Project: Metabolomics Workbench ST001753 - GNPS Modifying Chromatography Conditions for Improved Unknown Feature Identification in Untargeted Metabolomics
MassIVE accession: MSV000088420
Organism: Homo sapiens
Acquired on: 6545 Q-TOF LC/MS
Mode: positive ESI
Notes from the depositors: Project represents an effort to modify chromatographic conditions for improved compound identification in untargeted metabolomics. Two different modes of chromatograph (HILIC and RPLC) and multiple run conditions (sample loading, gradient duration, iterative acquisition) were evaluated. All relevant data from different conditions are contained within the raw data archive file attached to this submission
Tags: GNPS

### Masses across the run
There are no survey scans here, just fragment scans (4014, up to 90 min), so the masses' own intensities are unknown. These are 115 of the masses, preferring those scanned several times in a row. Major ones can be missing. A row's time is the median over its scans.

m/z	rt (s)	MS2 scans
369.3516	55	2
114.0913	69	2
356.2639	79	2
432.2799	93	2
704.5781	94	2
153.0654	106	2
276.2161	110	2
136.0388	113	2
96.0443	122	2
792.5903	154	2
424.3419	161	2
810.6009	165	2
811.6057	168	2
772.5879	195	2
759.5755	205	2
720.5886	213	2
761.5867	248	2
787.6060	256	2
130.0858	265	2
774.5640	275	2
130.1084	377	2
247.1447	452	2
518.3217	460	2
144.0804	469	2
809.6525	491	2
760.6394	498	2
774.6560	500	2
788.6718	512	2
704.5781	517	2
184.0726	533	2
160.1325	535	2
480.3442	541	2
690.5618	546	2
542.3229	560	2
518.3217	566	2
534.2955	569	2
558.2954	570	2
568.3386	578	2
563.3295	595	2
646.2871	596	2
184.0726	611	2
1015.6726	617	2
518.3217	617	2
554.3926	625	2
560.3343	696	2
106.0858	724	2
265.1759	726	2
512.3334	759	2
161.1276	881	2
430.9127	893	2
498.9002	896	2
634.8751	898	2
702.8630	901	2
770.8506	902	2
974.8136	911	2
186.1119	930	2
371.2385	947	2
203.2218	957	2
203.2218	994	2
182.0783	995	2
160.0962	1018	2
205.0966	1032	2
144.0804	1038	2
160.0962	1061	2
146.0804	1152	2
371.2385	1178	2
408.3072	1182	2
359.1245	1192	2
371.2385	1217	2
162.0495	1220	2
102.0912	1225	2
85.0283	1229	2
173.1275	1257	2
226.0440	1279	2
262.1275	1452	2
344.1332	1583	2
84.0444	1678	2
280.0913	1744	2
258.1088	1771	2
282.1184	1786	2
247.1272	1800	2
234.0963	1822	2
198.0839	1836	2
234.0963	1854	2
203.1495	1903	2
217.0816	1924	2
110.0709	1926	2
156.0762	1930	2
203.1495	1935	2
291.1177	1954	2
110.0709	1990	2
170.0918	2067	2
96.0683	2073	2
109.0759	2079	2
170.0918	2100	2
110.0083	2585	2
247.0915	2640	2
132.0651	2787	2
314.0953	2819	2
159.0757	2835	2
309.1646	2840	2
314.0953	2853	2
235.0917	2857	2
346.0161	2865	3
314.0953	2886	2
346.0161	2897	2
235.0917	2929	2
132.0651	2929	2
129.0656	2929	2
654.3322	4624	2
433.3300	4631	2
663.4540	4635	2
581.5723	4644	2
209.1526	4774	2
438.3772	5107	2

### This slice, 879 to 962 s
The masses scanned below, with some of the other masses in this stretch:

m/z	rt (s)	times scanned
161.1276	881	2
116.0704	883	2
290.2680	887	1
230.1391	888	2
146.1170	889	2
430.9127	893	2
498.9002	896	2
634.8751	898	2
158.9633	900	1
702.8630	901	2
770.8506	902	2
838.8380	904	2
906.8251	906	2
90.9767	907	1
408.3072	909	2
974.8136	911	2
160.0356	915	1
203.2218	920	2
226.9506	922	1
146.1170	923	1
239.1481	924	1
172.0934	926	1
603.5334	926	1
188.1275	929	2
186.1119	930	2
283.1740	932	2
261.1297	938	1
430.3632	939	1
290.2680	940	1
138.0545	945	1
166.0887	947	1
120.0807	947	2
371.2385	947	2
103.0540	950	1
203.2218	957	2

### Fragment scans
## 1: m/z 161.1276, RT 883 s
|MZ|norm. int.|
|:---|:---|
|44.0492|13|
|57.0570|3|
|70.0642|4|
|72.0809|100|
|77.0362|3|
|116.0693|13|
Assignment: The ion is C7H17N2O2+. (p = 1.00). Likely class: Carboxylic acids and derivatives.
Assigned peaks:
- 44.0492 C2H6N+
- 70.0642 C4H8N+ loss of C3H9NO2
- 72.0809 C4H10N+ loss of C3H7NO2

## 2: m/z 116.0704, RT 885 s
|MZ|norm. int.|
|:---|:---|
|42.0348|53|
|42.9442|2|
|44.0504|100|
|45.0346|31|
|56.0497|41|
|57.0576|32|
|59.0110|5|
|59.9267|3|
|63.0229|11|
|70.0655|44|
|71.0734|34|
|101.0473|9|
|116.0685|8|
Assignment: The ion is C5H10NO2+.

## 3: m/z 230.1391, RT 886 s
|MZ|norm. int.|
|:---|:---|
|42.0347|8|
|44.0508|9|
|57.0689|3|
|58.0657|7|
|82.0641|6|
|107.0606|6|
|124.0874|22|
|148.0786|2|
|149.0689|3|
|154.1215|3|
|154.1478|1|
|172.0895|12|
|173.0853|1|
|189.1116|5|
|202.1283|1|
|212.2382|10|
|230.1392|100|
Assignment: The ion is C12H16N5+. (p = 0.92). Likely class: Diazines. A better scan would help confirm this.
Assigned peaks:
- 42.0347 C2H4N+
- 57.0689 C4H9+
- 58.0657 C3H8N+
- 82.0641 C5H8N+
- 107.0606 C6H7N2+
- 124.0874 C6H10N3+
- 149.0689 C6H7N5+•
- 230.1392 C12H16N5+ (precursor)

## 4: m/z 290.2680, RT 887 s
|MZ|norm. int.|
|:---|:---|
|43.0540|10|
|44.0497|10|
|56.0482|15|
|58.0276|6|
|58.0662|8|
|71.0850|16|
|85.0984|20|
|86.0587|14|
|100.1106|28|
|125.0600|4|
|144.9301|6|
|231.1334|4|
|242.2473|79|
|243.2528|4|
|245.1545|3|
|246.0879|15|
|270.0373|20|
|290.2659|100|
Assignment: By mass alone: 71.0850 C5H11+, 44.0497 C2H6N+, 43.0540 C3H7+. No confident formula. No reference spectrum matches.

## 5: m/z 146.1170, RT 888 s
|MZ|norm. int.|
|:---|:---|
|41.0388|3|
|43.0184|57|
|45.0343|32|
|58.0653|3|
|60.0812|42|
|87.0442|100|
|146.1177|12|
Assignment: Likely formula C7H16NO2 ([M]+, ion C7H16NO2+). (p = 0.90).
Candidates for C7H16NO2 [M]+, with the chance of each:
- Deoxycarnitine, C[N+](C)(C)CCCC(=O)O, p=42%
- Acetylcholine, CC(=O)OCC[N+](C)(C)C, p=10%
- not listed, p=48%
Assigned peaks:
- 43.0184 C2H3O+
- 45.0343 C2H5O+
- 60.0812 C3H10N+ loss of C4H6O2
- 87.0442 C4H7O2+ loss of C3H9N
- 146.1177 C7H16NO2+ (precursor)

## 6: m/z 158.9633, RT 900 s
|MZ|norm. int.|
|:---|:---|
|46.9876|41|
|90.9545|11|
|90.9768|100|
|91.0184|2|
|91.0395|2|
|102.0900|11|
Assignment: Likely salt cluster ion. (p = 0.80)

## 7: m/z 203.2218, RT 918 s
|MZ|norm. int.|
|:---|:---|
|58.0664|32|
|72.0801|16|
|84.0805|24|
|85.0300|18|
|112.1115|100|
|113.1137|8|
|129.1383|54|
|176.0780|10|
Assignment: C10H26N4, seen as [M+H]+. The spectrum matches Spermine, NCCCNCCCCNCCCN (MSI level 2). (Organic nitrogen compounds > Organonitrogen compounds).
Assigned peaks:
- 72.0801 C4H10N+
- 84.0805 C5H10N+
- 129.1383 C7H17N2+ from *CCCCNCCCN

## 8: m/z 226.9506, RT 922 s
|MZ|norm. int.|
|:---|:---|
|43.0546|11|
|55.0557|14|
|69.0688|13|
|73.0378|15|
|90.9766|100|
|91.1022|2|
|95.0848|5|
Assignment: No confident formula. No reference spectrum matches.

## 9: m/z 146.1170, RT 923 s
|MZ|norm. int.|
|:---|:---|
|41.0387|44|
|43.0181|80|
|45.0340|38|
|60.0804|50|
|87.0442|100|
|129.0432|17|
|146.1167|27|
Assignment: Likely formula C7H16NO2 ([M]+, ion C7H16NO2+). (p = 0.88).
Candidates for C7H16NO2 [M]+, with the chance of each:
- Deoxycarnitine, C[N+](C)(C)CCCC(=O)O, p=31%
- Acetylcholine, CC(=O)OCC[N+](C)(C)C, p=10%
- not listed, p=59%
Assigned peaks:
- 41.0387 C3H5+
- 43.0181 C2H3O+
- 45.0340 C2H5O+
- 60.0804 C3H10N+ loss of C4H6O2
- 87.0442 C4H7O2+ loss of C3H9N
- 146.1167 C7H16NO2+ (precursor)

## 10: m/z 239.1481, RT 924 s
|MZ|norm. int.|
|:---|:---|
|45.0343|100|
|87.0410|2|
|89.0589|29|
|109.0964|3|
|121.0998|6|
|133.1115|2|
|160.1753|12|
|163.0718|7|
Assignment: Tentatively pentaethylene glycol, OCCOCCOCCOCCOCCO (C10H22O6, [M+H]+). The call may need more than this one scan. (p = 0.56).
Candidates for C10H22O6 [M+H]+, with the chance of each:
- pentaethylene glycol, OCCOCCOCCOCCOCCO, p=56%
- not listed, p=44%
Assigned peaks:
- 45.0343 C2H5O+
- 89.0589 C4H9O2+

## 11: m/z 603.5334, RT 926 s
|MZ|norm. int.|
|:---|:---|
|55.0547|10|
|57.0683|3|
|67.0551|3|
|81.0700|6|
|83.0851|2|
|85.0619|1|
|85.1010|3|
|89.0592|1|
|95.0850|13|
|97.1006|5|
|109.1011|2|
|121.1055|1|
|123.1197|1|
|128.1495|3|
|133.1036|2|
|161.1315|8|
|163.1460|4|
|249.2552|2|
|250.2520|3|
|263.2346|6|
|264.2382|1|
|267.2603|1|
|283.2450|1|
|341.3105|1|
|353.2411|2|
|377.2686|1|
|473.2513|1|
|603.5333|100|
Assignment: The ion is C39H71O4+. (p = 0.95). Likely class: Glycerolipids.
Assigned peaks:
- 55.0547 C4H7+
- 67.0551 C5H7+
- 81.0700 C6H9+
- 83.0851 C6H11+
- 85.1010 C6H13+
- 95.0850 C7H11+
- 97.1006 C7H13+
- 109.1011 C8H13+
- 161.1315 C12H17+
- 377.2686 C23H37O4+
- 603.5333 C39H71O4+ (precursor)

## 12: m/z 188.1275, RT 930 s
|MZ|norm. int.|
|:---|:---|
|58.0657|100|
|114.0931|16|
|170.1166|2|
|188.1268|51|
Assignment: The ion is C9H18NO3+. (p = 0.99).
Assigned peaks:
- 58.0657 C3H8N+
- 188.1268 C9H18NO3+ (precursor)

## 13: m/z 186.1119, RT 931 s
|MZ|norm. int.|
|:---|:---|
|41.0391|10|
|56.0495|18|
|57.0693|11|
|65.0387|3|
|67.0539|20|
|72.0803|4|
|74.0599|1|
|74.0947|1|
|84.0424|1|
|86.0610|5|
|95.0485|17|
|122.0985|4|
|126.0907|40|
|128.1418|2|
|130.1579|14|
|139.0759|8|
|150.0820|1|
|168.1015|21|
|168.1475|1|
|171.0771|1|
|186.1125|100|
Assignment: The ion is C9H16NO3+. (p = 0.92).
Assigned peaks:
- 41.0391 C3H5+
- 56.0495 C3H6N+
- 57.0693 C4H9+
- 65.0387 C5H5+
- 67.0539 C5H7+
- 72.0803 C4H10N+
- 95.0485 C6H7O+ loss of C3H9NO2
- 126.0907 C7H12NO+ loss of C2H4O2
- 139.0759 C8H11O2+ loss of CH5NO
- 168.1015 C9H14NO2+ loss of H2O
- 186.1125 C9H16NO3+ (precursor)

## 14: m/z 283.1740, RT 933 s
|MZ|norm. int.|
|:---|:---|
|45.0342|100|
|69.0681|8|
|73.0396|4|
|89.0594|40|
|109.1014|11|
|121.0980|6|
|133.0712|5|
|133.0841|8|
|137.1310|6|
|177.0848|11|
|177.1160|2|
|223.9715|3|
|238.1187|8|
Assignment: Tentatively Hexaethylene glycol, OCCOCCOCCOCCOCCOCCO (C12H26O7, [M+H]+). The call may need more than this one scan. (p = 0.55).
Candidates for C12H26O7 [M+H]+, with the chance of each:
- Hexaethylene glycol, OCCOCCOCCOCCOCCOCCO, p=55%
- not listed, p=45%
Assigned peaks:
- 45.0342 C2H5O+
- 89.0594 C4H9O2+
- 109.1014 C8H13+

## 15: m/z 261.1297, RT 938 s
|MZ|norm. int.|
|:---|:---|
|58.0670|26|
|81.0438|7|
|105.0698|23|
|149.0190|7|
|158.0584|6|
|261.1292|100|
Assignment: By mass alone: 105.0698 C8H9+, 81.0438 C4H5N2+. No confident formula. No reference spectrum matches.

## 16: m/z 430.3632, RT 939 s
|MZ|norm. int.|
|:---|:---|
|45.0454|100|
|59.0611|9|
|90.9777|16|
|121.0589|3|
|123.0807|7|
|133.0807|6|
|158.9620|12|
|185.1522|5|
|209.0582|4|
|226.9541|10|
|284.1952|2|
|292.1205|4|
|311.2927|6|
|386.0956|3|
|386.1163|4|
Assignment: By mass alone: 123.0807 C8H11O+, 59.0611 C2H7N2+. Candidate ion formulas, none certain: C23H48N3O4+ 0.13. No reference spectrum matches.

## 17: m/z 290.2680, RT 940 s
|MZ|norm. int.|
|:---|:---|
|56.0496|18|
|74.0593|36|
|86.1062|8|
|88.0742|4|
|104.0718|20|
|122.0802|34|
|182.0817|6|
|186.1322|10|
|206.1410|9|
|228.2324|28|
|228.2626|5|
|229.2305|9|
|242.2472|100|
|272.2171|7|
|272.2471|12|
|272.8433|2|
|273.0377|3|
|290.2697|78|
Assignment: Ion formula probably C16H36NO3+. The call may need more than this one scan. (p = 0.72).
Candidates for C16H35NO3 [M+H]+, with the chance of each:
- N,N-bis(2-hydroxyethyl)dodecan-1-amine oxide, CCCCCCCCCCCC[N+]([O-])(CCO)CCO, p=34%
- not listed, p=66%
Assigned peaks:
- 56.0496 C3H6N+
- 74.0593 C3H8NO+
- 122.0802 C4H12NO3+
- 228.2324 C14H30NO+ loss of C2H6O2
- 242.2472 C15H32NO+ loss of CH4O2
- 290.2697 C16H36NO3+ (precursor)

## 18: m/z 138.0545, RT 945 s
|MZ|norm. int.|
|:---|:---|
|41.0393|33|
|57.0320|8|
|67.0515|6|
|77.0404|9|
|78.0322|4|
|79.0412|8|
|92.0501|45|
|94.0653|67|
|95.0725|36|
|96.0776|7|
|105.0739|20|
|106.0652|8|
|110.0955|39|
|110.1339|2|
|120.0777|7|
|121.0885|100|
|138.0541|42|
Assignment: The ion is C7H8NO2+.

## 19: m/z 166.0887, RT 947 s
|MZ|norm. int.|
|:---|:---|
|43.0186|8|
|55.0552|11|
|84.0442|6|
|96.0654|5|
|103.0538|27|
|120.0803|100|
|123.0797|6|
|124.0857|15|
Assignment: By mass alone: 43.0186 C2H3O+. No confident formula. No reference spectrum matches.

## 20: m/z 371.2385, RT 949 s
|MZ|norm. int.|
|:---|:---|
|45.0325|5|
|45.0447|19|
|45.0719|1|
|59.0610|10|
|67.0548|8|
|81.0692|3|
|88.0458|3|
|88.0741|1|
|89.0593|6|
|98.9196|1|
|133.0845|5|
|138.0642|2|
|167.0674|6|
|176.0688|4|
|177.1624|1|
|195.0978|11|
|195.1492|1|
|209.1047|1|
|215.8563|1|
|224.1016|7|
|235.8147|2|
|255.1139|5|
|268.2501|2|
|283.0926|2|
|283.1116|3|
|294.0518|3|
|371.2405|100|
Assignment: By mass alone: 89.0593 C4H9O2+, 81.0692 C6H9+, 67.0548 C5H7+, 59.0610 C2H7N2+, 45.0325 C2H5O+. No confident formula. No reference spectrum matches.

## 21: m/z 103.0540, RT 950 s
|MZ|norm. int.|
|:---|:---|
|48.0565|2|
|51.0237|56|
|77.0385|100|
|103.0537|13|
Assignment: The ion is C8H7+. (p = 1.00). Likely class: Benzene and substituted derivatives.
Assigned peaks:
- 51.0237 C4H3+ loss of C4H4
- 77.0385 C6H5+ loss of C2H2
- 103.0537 C8H7+ (precursor)

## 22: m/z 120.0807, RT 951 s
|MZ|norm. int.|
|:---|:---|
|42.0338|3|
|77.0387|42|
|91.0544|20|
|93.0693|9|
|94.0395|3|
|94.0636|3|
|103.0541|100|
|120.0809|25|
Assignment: The ion is C8H10N+. (p = 1.00).
Assigned peaks:
- 77.0387 C6H5+ loss of C2H5N
- 91.0544 C7H7+ loss of CH3N
- 93.0693 C7H9+ loss of HCN
- 103.0541 C8H7+ loss of NH3
- 120.0809 C8H10N+ (precursor)

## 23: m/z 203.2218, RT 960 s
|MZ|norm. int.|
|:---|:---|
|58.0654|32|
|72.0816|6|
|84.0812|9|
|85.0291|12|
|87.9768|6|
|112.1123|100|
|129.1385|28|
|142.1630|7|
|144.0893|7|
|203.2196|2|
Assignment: Spermine, C10H26N4, [M+H]+, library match (level 2). SMILES NCCCNCCCCNCCCN. Compound class: Organonitrogen compounds.
Assigned peaks:
- 58.0654 C3H8N+
- 72.0816 C4H10N+
- 84.0812 C5H10N+
- 129.1385 C7H17N2+ from *CCCCNCCCN

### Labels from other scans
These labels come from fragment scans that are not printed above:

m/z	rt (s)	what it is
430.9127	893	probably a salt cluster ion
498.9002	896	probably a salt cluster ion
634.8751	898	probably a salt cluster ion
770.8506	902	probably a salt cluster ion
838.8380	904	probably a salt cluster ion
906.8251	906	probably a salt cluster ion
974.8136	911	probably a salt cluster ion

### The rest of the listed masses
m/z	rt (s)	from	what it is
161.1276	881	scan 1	C7H17N2O2+
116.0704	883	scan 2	probably C5H10NO2+
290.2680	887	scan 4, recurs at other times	not assigned (perhaps background, or a peak's tail)
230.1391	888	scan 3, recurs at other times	probably C12H16N5+ (perhaps background, or a peak's tail)
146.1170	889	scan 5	probably C7H16NO2 [M]+
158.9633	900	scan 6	probably a salt cluster ion
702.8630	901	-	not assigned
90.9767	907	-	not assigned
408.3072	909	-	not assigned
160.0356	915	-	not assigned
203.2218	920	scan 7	putatively Spermine, C10H26N4 [M+H]+
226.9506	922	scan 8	not assigned
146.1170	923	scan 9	probably C7H16NO2 [M]+
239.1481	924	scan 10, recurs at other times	tentatively pentaethylene glycol, C10H22O6 [M+H]+, usually a lab contaminant (perhaps background, or a peak's tail)
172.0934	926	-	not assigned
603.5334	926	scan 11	C39H71O4+
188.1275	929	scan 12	C9H18NO3+
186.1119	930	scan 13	C9H16NO3+
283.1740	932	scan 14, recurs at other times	tentatively Hexaethylene glycol, C12H26O7 [M+H]+, usually a lab contaminant (perhaps background, or a peak's tail)
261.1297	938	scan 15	not assigned
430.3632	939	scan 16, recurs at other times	not assigned (perhaps background, or a peak's tail)
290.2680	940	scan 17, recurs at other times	tentatively C16H36NO3+ (perhaps background, or a peak's tail)
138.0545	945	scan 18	probably C7H8NO2+
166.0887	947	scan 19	not assigned
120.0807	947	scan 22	C8H10N+
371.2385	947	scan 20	not assigned
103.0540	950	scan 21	C8H7+
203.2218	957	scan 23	putatively Spermine, C10H26N4 [M+H]+